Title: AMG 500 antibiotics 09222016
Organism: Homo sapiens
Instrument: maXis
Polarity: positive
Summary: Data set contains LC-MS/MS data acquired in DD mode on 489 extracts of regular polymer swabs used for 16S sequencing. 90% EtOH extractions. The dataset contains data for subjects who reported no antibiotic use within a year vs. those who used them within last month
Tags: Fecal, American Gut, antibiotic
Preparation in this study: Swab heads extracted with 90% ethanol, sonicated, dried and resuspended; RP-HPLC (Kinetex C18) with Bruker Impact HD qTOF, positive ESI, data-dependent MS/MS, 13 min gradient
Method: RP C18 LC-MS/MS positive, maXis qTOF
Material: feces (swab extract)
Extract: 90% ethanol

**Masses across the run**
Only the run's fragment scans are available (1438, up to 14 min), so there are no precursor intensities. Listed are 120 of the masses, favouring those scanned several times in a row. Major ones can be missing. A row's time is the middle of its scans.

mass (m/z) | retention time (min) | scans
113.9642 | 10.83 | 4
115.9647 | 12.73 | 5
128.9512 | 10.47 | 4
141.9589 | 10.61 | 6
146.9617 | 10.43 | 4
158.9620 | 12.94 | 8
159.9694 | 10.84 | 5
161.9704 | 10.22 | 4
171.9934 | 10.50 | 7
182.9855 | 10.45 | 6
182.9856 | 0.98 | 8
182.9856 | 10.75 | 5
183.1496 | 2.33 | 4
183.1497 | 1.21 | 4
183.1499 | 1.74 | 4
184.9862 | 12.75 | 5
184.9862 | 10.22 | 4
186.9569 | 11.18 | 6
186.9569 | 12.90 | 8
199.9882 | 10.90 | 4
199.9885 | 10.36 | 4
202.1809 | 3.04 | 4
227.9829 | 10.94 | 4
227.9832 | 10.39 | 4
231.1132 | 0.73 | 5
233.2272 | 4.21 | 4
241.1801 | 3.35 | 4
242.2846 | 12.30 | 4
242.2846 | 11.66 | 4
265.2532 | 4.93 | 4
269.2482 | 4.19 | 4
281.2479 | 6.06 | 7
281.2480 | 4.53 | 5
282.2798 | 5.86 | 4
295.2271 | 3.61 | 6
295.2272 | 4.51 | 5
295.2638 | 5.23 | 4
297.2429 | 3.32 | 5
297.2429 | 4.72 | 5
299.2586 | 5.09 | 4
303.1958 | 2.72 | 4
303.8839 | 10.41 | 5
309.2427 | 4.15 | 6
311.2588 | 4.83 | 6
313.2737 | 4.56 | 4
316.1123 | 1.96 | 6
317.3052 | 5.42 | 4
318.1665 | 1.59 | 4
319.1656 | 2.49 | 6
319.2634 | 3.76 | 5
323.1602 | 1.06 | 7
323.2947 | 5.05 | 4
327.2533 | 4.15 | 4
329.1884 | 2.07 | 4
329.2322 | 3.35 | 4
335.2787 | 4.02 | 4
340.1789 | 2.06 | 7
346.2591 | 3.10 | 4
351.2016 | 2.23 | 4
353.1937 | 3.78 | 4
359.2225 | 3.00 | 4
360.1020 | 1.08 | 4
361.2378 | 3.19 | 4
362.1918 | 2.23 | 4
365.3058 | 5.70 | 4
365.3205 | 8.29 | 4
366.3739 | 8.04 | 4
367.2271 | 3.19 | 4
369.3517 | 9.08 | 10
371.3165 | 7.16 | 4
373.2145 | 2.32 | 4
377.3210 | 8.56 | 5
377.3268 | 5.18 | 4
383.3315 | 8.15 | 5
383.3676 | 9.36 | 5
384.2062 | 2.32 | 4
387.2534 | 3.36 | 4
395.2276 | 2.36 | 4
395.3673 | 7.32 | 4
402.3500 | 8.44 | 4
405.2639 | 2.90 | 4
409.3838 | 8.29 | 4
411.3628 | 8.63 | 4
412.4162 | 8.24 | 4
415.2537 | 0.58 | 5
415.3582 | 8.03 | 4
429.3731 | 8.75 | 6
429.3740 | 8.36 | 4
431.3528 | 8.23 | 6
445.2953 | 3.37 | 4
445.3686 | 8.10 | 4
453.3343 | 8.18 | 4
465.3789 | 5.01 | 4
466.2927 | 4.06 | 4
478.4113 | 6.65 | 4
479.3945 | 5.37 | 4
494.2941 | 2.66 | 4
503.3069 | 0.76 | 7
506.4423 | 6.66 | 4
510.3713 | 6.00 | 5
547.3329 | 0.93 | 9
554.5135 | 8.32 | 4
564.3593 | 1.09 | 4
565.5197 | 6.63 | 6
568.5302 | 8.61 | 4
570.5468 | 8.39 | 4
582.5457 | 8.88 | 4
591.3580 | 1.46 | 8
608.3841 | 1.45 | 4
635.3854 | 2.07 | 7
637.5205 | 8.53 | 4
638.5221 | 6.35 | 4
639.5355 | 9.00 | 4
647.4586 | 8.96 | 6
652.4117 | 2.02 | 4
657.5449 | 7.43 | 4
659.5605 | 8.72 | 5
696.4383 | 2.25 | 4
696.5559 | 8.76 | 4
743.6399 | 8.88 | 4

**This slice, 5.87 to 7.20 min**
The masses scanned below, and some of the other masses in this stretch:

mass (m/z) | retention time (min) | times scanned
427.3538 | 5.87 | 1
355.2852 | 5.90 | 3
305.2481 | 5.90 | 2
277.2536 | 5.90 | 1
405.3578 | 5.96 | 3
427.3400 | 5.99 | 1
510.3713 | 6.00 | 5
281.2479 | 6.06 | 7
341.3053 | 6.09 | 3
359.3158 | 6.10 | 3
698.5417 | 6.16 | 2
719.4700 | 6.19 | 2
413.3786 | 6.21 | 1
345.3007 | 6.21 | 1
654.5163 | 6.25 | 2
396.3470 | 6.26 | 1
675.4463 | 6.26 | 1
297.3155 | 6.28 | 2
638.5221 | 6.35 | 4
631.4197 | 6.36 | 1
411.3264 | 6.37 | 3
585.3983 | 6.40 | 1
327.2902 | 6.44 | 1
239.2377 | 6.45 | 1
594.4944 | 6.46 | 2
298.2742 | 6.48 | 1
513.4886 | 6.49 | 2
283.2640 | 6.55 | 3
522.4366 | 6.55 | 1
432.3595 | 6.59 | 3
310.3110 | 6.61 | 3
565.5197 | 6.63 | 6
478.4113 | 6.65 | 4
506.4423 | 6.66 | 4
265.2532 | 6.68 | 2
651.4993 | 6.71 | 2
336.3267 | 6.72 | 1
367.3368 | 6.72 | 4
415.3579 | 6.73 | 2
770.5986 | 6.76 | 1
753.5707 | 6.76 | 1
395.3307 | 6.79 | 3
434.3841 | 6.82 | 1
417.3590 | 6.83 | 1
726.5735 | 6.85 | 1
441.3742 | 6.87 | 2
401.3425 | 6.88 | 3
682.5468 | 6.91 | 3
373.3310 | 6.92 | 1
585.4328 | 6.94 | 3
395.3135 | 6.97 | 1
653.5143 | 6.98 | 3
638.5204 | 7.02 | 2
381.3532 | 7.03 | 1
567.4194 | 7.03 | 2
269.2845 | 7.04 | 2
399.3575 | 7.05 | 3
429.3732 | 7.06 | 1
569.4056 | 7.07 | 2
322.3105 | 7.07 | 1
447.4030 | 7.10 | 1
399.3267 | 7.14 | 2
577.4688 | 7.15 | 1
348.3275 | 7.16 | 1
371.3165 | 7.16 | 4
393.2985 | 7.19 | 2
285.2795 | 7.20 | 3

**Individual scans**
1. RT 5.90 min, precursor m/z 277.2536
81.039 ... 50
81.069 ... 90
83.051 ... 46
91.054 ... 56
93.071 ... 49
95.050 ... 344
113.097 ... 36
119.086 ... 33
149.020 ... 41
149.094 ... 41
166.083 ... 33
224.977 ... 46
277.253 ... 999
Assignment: Ion formula C19H33O+; adduct and structure open. This scan alone may not settle the call. Confidence 0.97.
Candidates for C19H32O [M+H]+, with the chance of each: 0.10 2-pentadec-14-enylfuran, C=CCCCCCCCCCCCCCc1ccco1 | 0.90 something else
Fragment ions: 81.069 = C6H9+ | 91.054 = C7H7+ | 95.050 = C6H7O+ | 113.097 = C7H13O+ | 119.086 = C9H11+ | 277.253 = C19H33O+ precursor

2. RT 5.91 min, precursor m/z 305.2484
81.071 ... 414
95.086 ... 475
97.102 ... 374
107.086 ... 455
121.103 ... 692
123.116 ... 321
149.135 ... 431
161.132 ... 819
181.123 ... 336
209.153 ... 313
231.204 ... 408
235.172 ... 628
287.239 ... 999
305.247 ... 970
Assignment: Ion formula C20H33O2+; adduct and structure open.

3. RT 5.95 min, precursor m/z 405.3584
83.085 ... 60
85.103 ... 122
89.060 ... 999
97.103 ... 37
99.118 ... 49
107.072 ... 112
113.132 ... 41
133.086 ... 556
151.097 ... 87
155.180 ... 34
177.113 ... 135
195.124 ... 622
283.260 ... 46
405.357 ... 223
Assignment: [M+H]+ of C23H48O5; a weak lead is 2-[2-[2-(2-pentadecoxyethoxy)ethoxy]ethoxy]ethanol, CCCCCCCCCCCCCCCOCCOCCOCCOCCO or something close to it. Confidence 0.68. Class: Organooxygen compounds.
Fragment ions: 83.085 = C6H11+ | 113.132 = C8H17+ | 151.097 = C6H15O4+ | 195.124 = C8H19O5+ | 405.357 = C23H49O5+ precursor

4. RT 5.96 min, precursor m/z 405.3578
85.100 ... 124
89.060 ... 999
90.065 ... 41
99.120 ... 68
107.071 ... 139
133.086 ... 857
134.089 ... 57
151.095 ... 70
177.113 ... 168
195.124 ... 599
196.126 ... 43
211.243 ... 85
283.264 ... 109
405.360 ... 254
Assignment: [M+H]+ of C23H48O5; a weak lead is 2-[2-[2-(2-pentadecoxyethoxy)ethoxy]ethoxy]ethanol, CCCCCCCCCCCCCCCOCCOCCOCCOCCO or something close to it. Confidence 0.67. Class: Organooxygen compounds.
Fragment ions: 85.100 = C6H13+ | 107.071 = C4H11O3+ | 195.124 = C8H19O5+ | 211.243 = C15H31+ | 405.360 = C23H49O5+ precursor

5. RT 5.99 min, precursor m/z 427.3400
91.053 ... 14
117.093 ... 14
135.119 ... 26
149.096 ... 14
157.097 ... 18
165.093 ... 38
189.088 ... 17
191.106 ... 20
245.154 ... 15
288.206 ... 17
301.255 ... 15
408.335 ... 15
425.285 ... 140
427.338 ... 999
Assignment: Elutes with scan 3, and together they fit one molecule, C23H48O5, as [M+H]+ there and [M+Na]+ here. The ion is then C23H48NaO5+.

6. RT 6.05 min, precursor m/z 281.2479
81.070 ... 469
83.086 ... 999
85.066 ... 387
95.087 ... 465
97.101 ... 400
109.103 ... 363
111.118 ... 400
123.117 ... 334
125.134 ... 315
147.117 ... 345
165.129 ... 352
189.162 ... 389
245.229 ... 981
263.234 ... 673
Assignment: Ion formula C18H33O2+; adduct and structure open. This scan alone may not settle the call.

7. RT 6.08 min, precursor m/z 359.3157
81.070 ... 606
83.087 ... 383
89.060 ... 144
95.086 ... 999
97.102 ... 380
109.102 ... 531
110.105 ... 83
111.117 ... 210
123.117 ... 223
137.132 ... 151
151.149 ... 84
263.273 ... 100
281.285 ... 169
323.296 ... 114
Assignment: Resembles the [M+H]+ spectrum of 2,4-dihydroxyheptadecyl acetate (CCCCCCCCCCCCCC(O)CC(O)COC(C)=O, m/z 331.2843); the precursor differs by +C2H4. Ion C21H43O4+, neutral C21H42O4. Suggests C2H4 more (chain two carbons longer, or two methyls). The scaffold is a hypothesis.
Fragment ions: 81.070 = C6H9+ | 95.086 = C7H11+ | 97.102 = C7H13+ | 109.102 = C8H13+ | 111.117 = C8H15+ | 123.117 = C9H15+ | 137.132 = C10H17+ | 151.149 = C11H19+ | 263.273 = C19H35+ | 281.285 = C19H37O+ (C2H6O3 lost)

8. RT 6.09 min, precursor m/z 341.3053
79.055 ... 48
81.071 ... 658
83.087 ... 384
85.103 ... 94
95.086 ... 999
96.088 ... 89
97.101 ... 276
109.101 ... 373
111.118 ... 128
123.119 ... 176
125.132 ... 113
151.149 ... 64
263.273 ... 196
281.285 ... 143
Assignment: Comes out with scan 7, and together they fit one molecule, C21H42O4, as [M+H]+ there and [M+H-H2O]+ here. So this ion is probably C21H41O3+.
Fragment ions: 79.055 = C6H7+ | 81.071 = C6H9+ | 95.086 = C7H11+ | 97.101 = C7H13+ | 109.101 = C8H13+ | 111.118 = C8H15+ | 125.132 = C9H17+ | 151.149 = C11H19+ | 263.273 = C19H35+ (C2H6O3 lost) | 281.285 = C19H37O+ (C2H4O2 lost)

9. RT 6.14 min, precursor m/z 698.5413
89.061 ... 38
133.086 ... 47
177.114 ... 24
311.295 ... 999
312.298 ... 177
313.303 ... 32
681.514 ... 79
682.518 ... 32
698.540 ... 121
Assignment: [M+NH4]+ of C36H72O11; probably CCCCCCCCCCCCCCCCCC(=O)OCCOCCOCCOCCOCCOCCOCCOCCOCCO or a near isomer. Confidence 0.70. Class: Fatty Acyls.
Fragment ions: 133.086 = C6H13O3+ | 311.295 = C20H39O2+ | 681.514 = C36H73O11+ (NH3 lost) | 698.540 = C36H76NO11+ precursor

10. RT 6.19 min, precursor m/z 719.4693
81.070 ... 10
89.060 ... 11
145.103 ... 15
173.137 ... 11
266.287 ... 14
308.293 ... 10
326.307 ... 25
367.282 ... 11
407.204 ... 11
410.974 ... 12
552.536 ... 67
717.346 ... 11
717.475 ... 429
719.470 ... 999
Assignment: Appears at about the same time as scan 9, and together they fit one molecule, C36H72O11, as [M+NH4]+ there and [M+K]+ here. So this ion is probably C36H72KO11+.

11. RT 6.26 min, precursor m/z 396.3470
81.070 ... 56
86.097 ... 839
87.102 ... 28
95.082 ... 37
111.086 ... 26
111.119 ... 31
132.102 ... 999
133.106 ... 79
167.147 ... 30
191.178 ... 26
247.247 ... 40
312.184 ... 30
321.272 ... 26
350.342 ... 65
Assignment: [M+H]+ of FA 18:1 amide of leucine, C24H45NO3. This scan alone may not settle the call. Confidence 0.92.
Fragment ions: 81.070 = C6H9+ | 86.097 = C5H12N+ | 132.102 = C6H14NO2+ | 350.342 = C23H44NO+ (CH2O2 lost)

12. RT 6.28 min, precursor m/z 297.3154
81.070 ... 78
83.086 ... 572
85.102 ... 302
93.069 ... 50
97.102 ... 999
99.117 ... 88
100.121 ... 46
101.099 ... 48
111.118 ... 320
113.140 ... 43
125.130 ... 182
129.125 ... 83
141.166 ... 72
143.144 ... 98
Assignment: Ion formula C20H41O+; adduct and structure open. Confidence 0.98.
Fragment ions: 81.070 = C6H9+ | 83.086 = C6H11+ | 85.102 = C6H13+ | 97.102 = C7H13+ | 99.117 = C7H15+ | 111.118 = C8H15+ | 143.144 = C9H19O+

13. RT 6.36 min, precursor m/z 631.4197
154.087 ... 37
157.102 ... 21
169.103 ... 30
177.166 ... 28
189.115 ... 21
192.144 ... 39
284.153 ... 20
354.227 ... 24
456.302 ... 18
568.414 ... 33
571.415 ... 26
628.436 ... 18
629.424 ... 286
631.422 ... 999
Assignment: Fragments with one fitting formula: 157.102 C12H13+, 154.087 C8H12NO2+.

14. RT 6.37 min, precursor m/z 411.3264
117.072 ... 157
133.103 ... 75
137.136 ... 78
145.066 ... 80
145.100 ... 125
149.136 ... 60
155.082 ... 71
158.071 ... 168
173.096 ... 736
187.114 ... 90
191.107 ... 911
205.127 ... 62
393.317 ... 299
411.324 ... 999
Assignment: Ion formula C28H43O2+; adduct and structure open. Confidence 1.00. Class: Steroids and steroid derivatives.
Fragment ions: 145.066 = C10H9O+ | 173.096 = C12H13O+ | 191.107 = C12H15O2+ | 393.317 = C28H41O+ (H2O lost) | 411.324 = C28H43O2+ precursor

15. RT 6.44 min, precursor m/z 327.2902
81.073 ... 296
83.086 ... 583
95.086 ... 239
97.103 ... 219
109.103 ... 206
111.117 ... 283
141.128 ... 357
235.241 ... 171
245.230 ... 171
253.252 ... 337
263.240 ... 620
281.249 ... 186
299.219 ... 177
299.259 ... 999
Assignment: Ion formula C20H39O3+; adduct and structure open. Confidence 0.97.
Fragment ions: 83.086 = C6H11+ | 95.086 = C7H11+ | 111.117 = C8H15+ | 141.128 = C9H17O+ | 235.241 = C17H31+ (C3H8O3 lost) | 253.252 = C17H33O+ (C3H6O2 lost) | 281.249 = C18H33O2+ (C2H6O lost) | 299.259 = C18H35O3+ (C2H4 lost)

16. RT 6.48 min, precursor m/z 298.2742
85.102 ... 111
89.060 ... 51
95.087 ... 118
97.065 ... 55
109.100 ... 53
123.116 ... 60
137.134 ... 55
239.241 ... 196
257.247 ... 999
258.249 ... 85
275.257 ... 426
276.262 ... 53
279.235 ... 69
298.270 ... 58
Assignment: Best ion formula, uncertain: C18H36NO2+. This ion alone may not settle the call. Confidence 0.72.
Fragment ions: 95.087 = C7H11+ | 97.065 = C6H9O+ | 137.134 = C10H17+ | 257.247 = C16H33O2+ (C2H3N lost)

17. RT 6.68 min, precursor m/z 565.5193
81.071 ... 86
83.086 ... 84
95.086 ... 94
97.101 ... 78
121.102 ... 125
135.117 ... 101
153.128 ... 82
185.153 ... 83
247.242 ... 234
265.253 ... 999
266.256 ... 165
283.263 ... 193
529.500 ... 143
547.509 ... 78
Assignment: Ion formula C36H69O4+; adduct and structure open. Confidence 1.00. Class: Fatty Acyls.
Fragment ions: 83.086 = C6H11+ | 95.086 = C7H11+ | 97.101 = C7H13+ | 121.102 = C9H13+ | 135.117 = C10H15+ | 153.128 = C10H17O+ | 185.153 = C11H21O2+ | 247.242 = C18H31+ | 265.253 = C18H33O+ | 283.263 = C18H35O2+ | 529.500 = C36H65O2+ (2 H2O lost) | 547.509 = C36H67O3+ (H2O lost)

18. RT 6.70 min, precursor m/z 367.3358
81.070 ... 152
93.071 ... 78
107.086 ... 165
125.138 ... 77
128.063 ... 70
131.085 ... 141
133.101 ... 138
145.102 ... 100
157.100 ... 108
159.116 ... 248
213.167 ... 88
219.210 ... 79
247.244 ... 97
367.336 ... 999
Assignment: Best ion formula, uncertain: C27H43+.

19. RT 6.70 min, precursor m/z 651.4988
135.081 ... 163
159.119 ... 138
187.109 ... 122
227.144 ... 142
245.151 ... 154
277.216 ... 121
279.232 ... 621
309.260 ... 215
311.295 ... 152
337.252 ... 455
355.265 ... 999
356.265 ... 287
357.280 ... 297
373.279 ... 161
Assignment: Ion C42H67O5+, likely [M+H]+ of C42H66O5; structure open. Confidence 0.83. Class: Steroids and steroid derivatives.
Candidates for C42H66O5 [M+H]+, with the chance of each: 0.38 CCC=CCC=CCC=CCC=CCCCCC(=O)OC1CCC2(C)C(CCC3C2CC(O)C2(C)C(C(C)CCC(=O)O)CCC32)C1 | 0.62 something else
Fragment ions: 135.081 = C9H11O+ | 227.144 = C16H19O+ | 277.216 = C18H29O2+ | 279.232 = C18H31O2+ | 309.260 = C23H33+ | 311.295 = C20H39O2+ | 337.252 = C24H33O+ | 355.265 = C24H35O2+ | 357.280 = C24H37O2+

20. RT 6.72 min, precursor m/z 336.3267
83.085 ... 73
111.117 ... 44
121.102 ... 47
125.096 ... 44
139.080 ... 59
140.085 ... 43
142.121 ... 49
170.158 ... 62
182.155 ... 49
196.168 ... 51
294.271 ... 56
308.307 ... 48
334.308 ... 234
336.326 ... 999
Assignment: Ion formula C22H42NO+; adduct and structure open. This scan alone may not settle the call.

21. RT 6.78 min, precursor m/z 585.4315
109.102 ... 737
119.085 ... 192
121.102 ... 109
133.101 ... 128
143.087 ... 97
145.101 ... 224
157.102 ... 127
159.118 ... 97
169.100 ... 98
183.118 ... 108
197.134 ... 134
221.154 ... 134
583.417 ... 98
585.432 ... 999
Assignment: C40H56O3, [M+H]+: Antheraxanthin or an isomer (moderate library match). CC(C=CC=C(C)C=CC1=C(C)CC(O)CC1(C)C)=CC=CC=C(C)C=CC=C(C)C=CC12OC1(C)CC(O)CC2(C)C. Compound class: Lipids and lipid-like molecules / Prenol lipids.
Fragment ions: 109.102 = C8H13+ | 119.085 = C9H11+ | 121.102 = C9H13+ | 133.101 = C10H13+ | 145.101 = C11H13+ | 157.102 = C12H13+ | 159.118 = C12H15+ | 183.118 = C14H15+ | 197.134 = C15H17+ | 221.154 = C14H21O2+ | 585.432 = C40H57O3+ precursor

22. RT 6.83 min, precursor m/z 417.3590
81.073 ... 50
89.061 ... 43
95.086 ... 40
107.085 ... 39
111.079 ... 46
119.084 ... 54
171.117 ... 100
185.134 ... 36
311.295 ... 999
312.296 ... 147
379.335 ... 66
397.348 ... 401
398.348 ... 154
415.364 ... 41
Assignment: Ion C24H49O5+, likely [M+H]+ of C24H48O5; structure open. Confidence 0.95. Class: Fatty Acyls.
Candidates for C24H48O5 [M+H]+, with the chance of each: 0.49 2-[2-(2-hydroxyethoxy)ethoxy]ethyl octadecanoate, CCCCCCCCCCCCCCCCCC(=O)OCCOCCOCCO | 0.20 2-[2-(2-hydroxyethoxy)ethoxy]ethyl 16-methylheptadecanoate, CC(C)CCCCCCCCCCCCCCC(=O)OCCOCCOCCO | 0.31 something else
Fragment ions: 171.117 = C13H15+ | 311.295 = C20H39O2+

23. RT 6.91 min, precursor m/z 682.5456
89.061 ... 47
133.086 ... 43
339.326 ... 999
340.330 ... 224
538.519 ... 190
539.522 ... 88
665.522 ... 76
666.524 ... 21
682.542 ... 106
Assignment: Ion C36H76NO10+, likely [M+NH4]+ of C36H72O10; structure open. Confidence 0.86.
Candidates for C36H72O10 [M+NH4]+, with the chance of each: 0.18 CCCCCCCCCCCCCCCCCCCC(=O)OCCOCCOCCOCCOCCOCCOCCOCCO (in silico) | 0.05 CCCCCCCCC=CCCCCCCCCOCCOCCOCCOCCOCCOCCOCCOCCOCCO | 0.77 something else
Fragment ions: 339.326 = C22H43O2+ | 538.519 = C34H68NO3+ | 665.522 = C36H73O10+ (NH3 lost)

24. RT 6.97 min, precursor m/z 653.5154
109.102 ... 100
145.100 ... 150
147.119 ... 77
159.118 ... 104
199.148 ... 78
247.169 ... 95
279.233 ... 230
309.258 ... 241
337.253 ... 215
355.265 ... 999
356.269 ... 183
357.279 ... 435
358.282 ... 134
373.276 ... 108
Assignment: Ion C42H69O5+, likely [M+H]+ of C42H68O5; structure open. Confidence 0.90. Class: Steroids and steroid derivatives.
Candidates for C42H68O5 [M+H]+, with the chance of each: 0.16 CCCCCC=CCC=CCC=CCCCCC(=O)OC1CCC2(C)C(CCC3C2CC(O)C2(C)C(C(C)CCC(=O)O)CCC32)C1 (in silico) | 0.84 something else
Fragment ions: 109.102 = C8H13+ | 159.118 = C12H15+ | 199.148 = C15H19+ | 247.169 = C16H23O2+ | 279.233 = C18H31O2+ | 309.258 = C23H33+ | 337.253 = C24H33O+ | 355.265 = C24H35O2+ | 357.279 = C24H37O2+ | 373.276 = C24H37O3+

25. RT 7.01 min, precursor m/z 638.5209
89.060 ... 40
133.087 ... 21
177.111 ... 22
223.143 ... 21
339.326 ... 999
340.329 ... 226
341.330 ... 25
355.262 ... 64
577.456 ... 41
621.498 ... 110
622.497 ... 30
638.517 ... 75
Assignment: Ion C34H72NO9+, likely [M+NH4]+ of C34H68O9; structure open. Confidence 0.95.
Candidates for C34H68O9 [M+NH4]+, with the chance of each: 0.18 CCCCCCCCCCCCCCCCCCCC(=O)OCCOCCOCCOCCOCCOCCOCCO (in silico) | 0.07 CCCCCCCCC=CCCCCCCCCOCCOCCOCCOCCOCCOCCOCCOCCO | 0.75 something else
Fragment ions: 339.326 = C22H43O2+ | 621.498 = C34H69O9+ (NH3 lost) | 638.517 = C34H72NO9+ precursor

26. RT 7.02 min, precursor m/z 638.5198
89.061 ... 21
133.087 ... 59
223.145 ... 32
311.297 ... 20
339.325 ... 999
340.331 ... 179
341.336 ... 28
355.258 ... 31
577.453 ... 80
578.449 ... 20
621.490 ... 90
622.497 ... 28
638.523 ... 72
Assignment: Ion C34H72NO9+, likely [M+NH4]+ of C34H68O9; structure open. Confidence 0.95.
Candidates for C34H68O9 [M+NH4]+, with the chance of each: 0.18 CCCCCCCCCCCCCCCCCCCC(=O)OCCOCCOCCOCCOCCOCCOCCO (in silico) | 0.07 CCCCCCCCC=CCCCCCCCCOCCOCCOCCOCCOCCOCCOCCOCCO | 0.75 something else
Fragment ions: 339.325 = C22H43O2+ | 638.523 = C34H72NO9+ precursor

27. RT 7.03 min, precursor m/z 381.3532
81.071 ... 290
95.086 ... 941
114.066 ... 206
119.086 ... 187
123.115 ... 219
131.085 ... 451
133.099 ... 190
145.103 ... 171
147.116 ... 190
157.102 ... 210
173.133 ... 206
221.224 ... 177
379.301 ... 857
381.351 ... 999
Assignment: Fragments with one fitting formula: 173.133 C13H17+, 157.102 C12H13+, 131.085 C10H11+, 119.086 C9H11+, 114.066 C4H8N3O+, 95.086 C7H11+.

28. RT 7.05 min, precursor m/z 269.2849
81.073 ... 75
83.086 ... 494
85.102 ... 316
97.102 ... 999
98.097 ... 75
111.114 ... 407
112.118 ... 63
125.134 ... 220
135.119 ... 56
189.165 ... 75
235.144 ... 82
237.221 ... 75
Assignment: Fragments with one fitting formula: 97.102 C7H13+, 85.102 C6H13+, 83.086 C6H11+.

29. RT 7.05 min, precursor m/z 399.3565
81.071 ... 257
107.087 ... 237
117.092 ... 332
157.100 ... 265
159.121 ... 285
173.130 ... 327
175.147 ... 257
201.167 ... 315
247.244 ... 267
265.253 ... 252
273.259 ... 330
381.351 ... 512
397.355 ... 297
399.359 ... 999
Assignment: Fragments with one fitting formula: 117.092 C6H13O2+.

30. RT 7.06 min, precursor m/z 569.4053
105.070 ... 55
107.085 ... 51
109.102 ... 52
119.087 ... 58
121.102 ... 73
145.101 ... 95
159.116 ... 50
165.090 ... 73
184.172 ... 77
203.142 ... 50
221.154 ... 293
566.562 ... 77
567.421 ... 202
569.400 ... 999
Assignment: Fragments with one fitting formula: 159.116 C12H15+, 145.101 C11H13+, 121.102 C9H13+, 119.087 C9H11+, 105.070 C8H9+.

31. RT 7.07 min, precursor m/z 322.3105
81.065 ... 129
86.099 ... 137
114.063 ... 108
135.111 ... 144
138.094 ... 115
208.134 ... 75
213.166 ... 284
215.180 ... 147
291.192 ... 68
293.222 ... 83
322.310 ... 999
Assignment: Best ion formula, uncertain: C21H40NO+. This scan alone may not settle the call. Some main peaks are unassigned, so the spectrum may be mixed.

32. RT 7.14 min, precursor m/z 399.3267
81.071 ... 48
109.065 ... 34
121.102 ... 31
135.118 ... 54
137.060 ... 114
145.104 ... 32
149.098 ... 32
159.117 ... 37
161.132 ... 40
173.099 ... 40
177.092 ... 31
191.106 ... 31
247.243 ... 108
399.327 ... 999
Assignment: Ion formula C27H43O2+; adduct and structure open. Confidence 0.98.
Candidates, with the chance of each: 0.07 Calcitriol, C=C1C(=CC=C2CCCC3(C)C2CCC3C(C)CCCC(C)(C)O)CC(O)CC1O as [M+H-H2O]+ | 0.06 CC(C)=CCC(O)C(C)C1CCC2C3CCC4=CC(=O)CCC4(C)C3CCC12C as [M+H]+ | 0.05 CC(C)CCCC(C)C1CCC2C3CCC45OC4C(=O)C=CC5(C)C3CCC12C as [M+H]+ | 0.04 CC1=C(C=CC2=CCCC3(C)C2CCC3C(C)CCCC(C)C)CC(O)CC1=O as [M+H]+ | 0.78 something else
Fragment ions: 81.071 = C6H9+ | 109.065 = C7H9O+ | 121.102 = C9H13+ | 135.118 = C10H15+ | 137.060 = C8H9O2+ | 159.117 = C12H15+ | 161.132 = C12H17+ | 191.106 = C12H15O2+ | 247.243 = C18H31+ | 399.327 = C27H43O2+ precursor

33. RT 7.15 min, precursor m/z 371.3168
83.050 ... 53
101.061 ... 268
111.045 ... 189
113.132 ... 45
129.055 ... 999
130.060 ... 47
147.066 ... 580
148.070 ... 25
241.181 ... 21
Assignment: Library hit: Di(2-ethylhexyl) adipate; C22H42O4; [M+H]+; C(CCC(=O)OCC(CC)CCCC)CC(=O)OCC(CC)CCCC. Isomers are not excluded. Class: Fatty Acyls.
Fragment ions: 101.061 = C5H9O2+ | 111.045 = C6H7O2+ | 129.055 = C6H9O3+ | 147.066 = C6H11O4+ | 241.181 = C14H25O3+ from *C(=O)CCCCC(=O)OCC(CC)CCCC

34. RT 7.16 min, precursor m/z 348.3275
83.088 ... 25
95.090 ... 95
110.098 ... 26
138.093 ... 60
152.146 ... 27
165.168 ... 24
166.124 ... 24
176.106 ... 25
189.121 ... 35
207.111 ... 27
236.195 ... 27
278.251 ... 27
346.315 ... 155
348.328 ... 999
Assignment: Fragments with one fitting formula: 166.124 C10H16NO+.

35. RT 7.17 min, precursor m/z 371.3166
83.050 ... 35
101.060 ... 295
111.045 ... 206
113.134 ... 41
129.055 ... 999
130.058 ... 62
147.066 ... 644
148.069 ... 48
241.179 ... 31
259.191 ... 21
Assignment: Neutral formula C22H42O4 ([M+H]+); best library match Di(2-ethylhexyl) adipate, SMILES CCCCC(CC)COC(=O)CCCCC(=O)OCC(CC)CCCC. Belongs to Fatty Acyls.
Fragment ions: 101.060 = C5H9O2+ | 111.045 = C6H7O2+ | 129.055 = C6H9O3+ | 147.066 = C6H11O4+ | 241.179 = C14H25O3+ from *C(=O)CCCCC(=O)OCC(CC)CCCC | 259.191 = C14H27O4+ from *OC(=O)CCCCC(=O)OCC(CC)CCCC

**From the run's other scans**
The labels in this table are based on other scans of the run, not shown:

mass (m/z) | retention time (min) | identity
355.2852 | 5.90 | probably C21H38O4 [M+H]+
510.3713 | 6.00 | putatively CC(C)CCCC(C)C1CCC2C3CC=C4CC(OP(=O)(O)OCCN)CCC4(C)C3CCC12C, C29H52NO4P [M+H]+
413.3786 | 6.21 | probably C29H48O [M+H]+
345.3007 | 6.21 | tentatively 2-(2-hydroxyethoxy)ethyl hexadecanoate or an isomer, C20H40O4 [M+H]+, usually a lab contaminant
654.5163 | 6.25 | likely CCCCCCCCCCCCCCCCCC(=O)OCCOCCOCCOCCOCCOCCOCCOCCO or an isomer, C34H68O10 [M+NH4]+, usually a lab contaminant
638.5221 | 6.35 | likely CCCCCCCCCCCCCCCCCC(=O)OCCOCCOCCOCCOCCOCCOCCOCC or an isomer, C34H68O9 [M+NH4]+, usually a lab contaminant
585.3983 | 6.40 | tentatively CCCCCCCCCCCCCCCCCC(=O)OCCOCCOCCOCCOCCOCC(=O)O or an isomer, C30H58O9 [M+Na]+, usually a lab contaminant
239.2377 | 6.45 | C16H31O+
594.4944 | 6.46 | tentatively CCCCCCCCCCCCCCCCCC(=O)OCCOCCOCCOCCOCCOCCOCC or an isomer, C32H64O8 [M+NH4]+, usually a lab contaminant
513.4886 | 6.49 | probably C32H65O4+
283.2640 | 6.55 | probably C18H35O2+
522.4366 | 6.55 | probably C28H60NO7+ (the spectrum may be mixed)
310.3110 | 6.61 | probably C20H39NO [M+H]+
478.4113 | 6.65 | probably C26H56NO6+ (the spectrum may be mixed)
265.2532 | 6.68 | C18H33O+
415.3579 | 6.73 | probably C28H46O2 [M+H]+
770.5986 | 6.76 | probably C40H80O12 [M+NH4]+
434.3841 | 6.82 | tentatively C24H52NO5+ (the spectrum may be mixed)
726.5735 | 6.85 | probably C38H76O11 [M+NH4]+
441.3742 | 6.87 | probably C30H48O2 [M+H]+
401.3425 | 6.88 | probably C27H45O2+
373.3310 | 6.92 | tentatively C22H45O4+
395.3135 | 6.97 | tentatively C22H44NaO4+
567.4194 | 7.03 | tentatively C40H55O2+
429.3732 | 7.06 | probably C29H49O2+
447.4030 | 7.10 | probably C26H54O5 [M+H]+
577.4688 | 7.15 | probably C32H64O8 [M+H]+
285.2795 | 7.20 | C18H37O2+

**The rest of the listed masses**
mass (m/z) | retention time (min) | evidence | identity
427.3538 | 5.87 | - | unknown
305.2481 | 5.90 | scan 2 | probably C20H33O2+
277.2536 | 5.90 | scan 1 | probably C19H33O+
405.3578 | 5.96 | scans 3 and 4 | tentatively 2-[2-[2-(2-pentadecoxyethoxy)ethoxy]ethoxy]ethanol or an isomer, C23H48O5 [M+H]+, usually a lab contaminant
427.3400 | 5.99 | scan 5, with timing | probably [M+Na]+ of the molecule that gives 405.3578 (C23H48O5), usually a lab contaminant
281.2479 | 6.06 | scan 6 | probably C18H33O2+
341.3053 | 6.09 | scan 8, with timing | probably [M+H-H2O]+ of the molecule that gives 359.3158 (C21H42O4)
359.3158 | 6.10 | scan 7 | probably C21H42O4 [M+H]+
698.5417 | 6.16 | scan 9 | likely CCCCCCCCCCCCCCCCCC(=O)OCCOCCOCCOCCOCCOCCOCCOCCOCCO or an isomer, C36H72O11 [M+NH4]+, usually a lab contaminant
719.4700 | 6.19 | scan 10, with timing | probably [M+K]+ of the molecule that gives 698.5417 (C36H72O11), usually a lab contaminant
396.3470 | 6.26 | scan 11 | likely FA 18:1 amide of leucine, C24H45NO3 [M+H]+
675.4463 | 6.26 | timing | probably [M+K]+ of the molecule that gives 654.5163 (C34H68O10), usually a lab contaminant
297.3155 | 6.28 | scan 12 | C20H41O+
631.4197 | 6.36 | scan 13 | unknown
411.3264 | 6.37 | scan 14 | C28H43O2+
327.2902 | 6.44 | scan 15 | C20H39O3+
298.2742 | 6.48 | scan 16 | tentatively C18H36NO2+
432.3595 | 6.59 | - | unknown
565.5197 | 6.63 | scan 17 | C36H69O4+
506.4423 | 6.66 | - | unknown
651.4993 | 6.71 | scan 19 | probably C42H66O5 [M+H]+
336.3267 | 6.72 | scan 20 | probably C22H42NO+
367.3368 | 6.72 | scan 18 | tentatively C27H43+
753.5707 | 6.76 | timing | probably [M+H]+ of the molecule that gives 770.5986 (C40H80O12)
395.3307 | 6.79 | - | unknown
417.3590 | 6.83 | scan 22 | probably C24H48O5 [M+H]+
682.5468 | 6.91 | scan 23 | probably C36H72O10 [M+NH4]+
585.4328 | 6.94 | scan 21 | tentatively Antheraxanthin or an isomer, C40H56O3 [M+H]+
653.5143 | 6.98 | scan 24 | probably C42H68O5 [M+H]+
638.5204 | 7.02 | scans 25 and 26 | probably C34H68O9 [M+NH4]+
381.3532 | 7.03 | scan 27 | unknown
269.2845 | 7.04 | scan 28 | unknown
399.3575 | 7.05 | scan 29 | unknown
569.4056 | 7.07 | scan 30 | unknown
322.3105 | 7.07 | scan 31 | tentatively C21H40NO+ (the spectrum may be mixed)
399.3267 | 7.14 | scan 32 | C27H43O2+
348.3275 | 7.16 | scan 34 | unknown
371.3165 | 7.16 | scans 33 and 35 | putatively Di(2-ethylhexyl) adipate, C22H42O4 [M+H]+, usually a lab contaminant
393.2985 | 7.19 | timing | probably [M+Na]+ of the molecule that gives 371.3165 (putatively Di(2-ethylhexyl) adipate), usually a lab contaminant

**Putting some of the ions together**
- At 5.96 min, 2 masses probably come from one molecule, tentatively 2-[2-[2-(2-pentadecoxyethoxy)ethoxy]ethoxy]ethanol or an isomer (C23H48O5), usually a lab contaminant: 405.3578 [M+H]+ and 427.3400 [M+Na]+.
- At 6.10 min, 2 masses probably come from one molecule, C21H42O4: 359.3158 [M+H]+ and 341.3053 [M+H-H2O]+.
- At 6.16 min, 2 masses probably come from one molecule, likely CCCCCCCCCCCCCCCCCC(=O)OCCOCCOCCOCCOCCOCCOCCOCCOCCO or an isomer (C36H72O11), usually a lab contaminant: 698.5417 [M+NH4]+ and 719.4700 [M+K]+.
- At 6.25 min, 2 masses probably come from one molecule, likely CCCCCCCCCCCCCCCCCC(=O)OCCOCCOCCOCCOCCOCCOCCOCCO or an isomer (C34H68O10), usually a lab contaminant: 654.5163 [M+NH4]+ and 675.4463 [M+K]+.
- At 6.76 min, 2 masses probably come from one molecule, C40H80O12: 770.5986 [M+NH4]+ and 753.5707 [M+H]+.
- At 7.16 min, 2 masses probably come from one molecule, putatively Di(2-ethylhexyl) adipate (C22H42O4), usually a lab contaminant: 371.3165 [M+H]+ and 393.2985 [M+Na]+.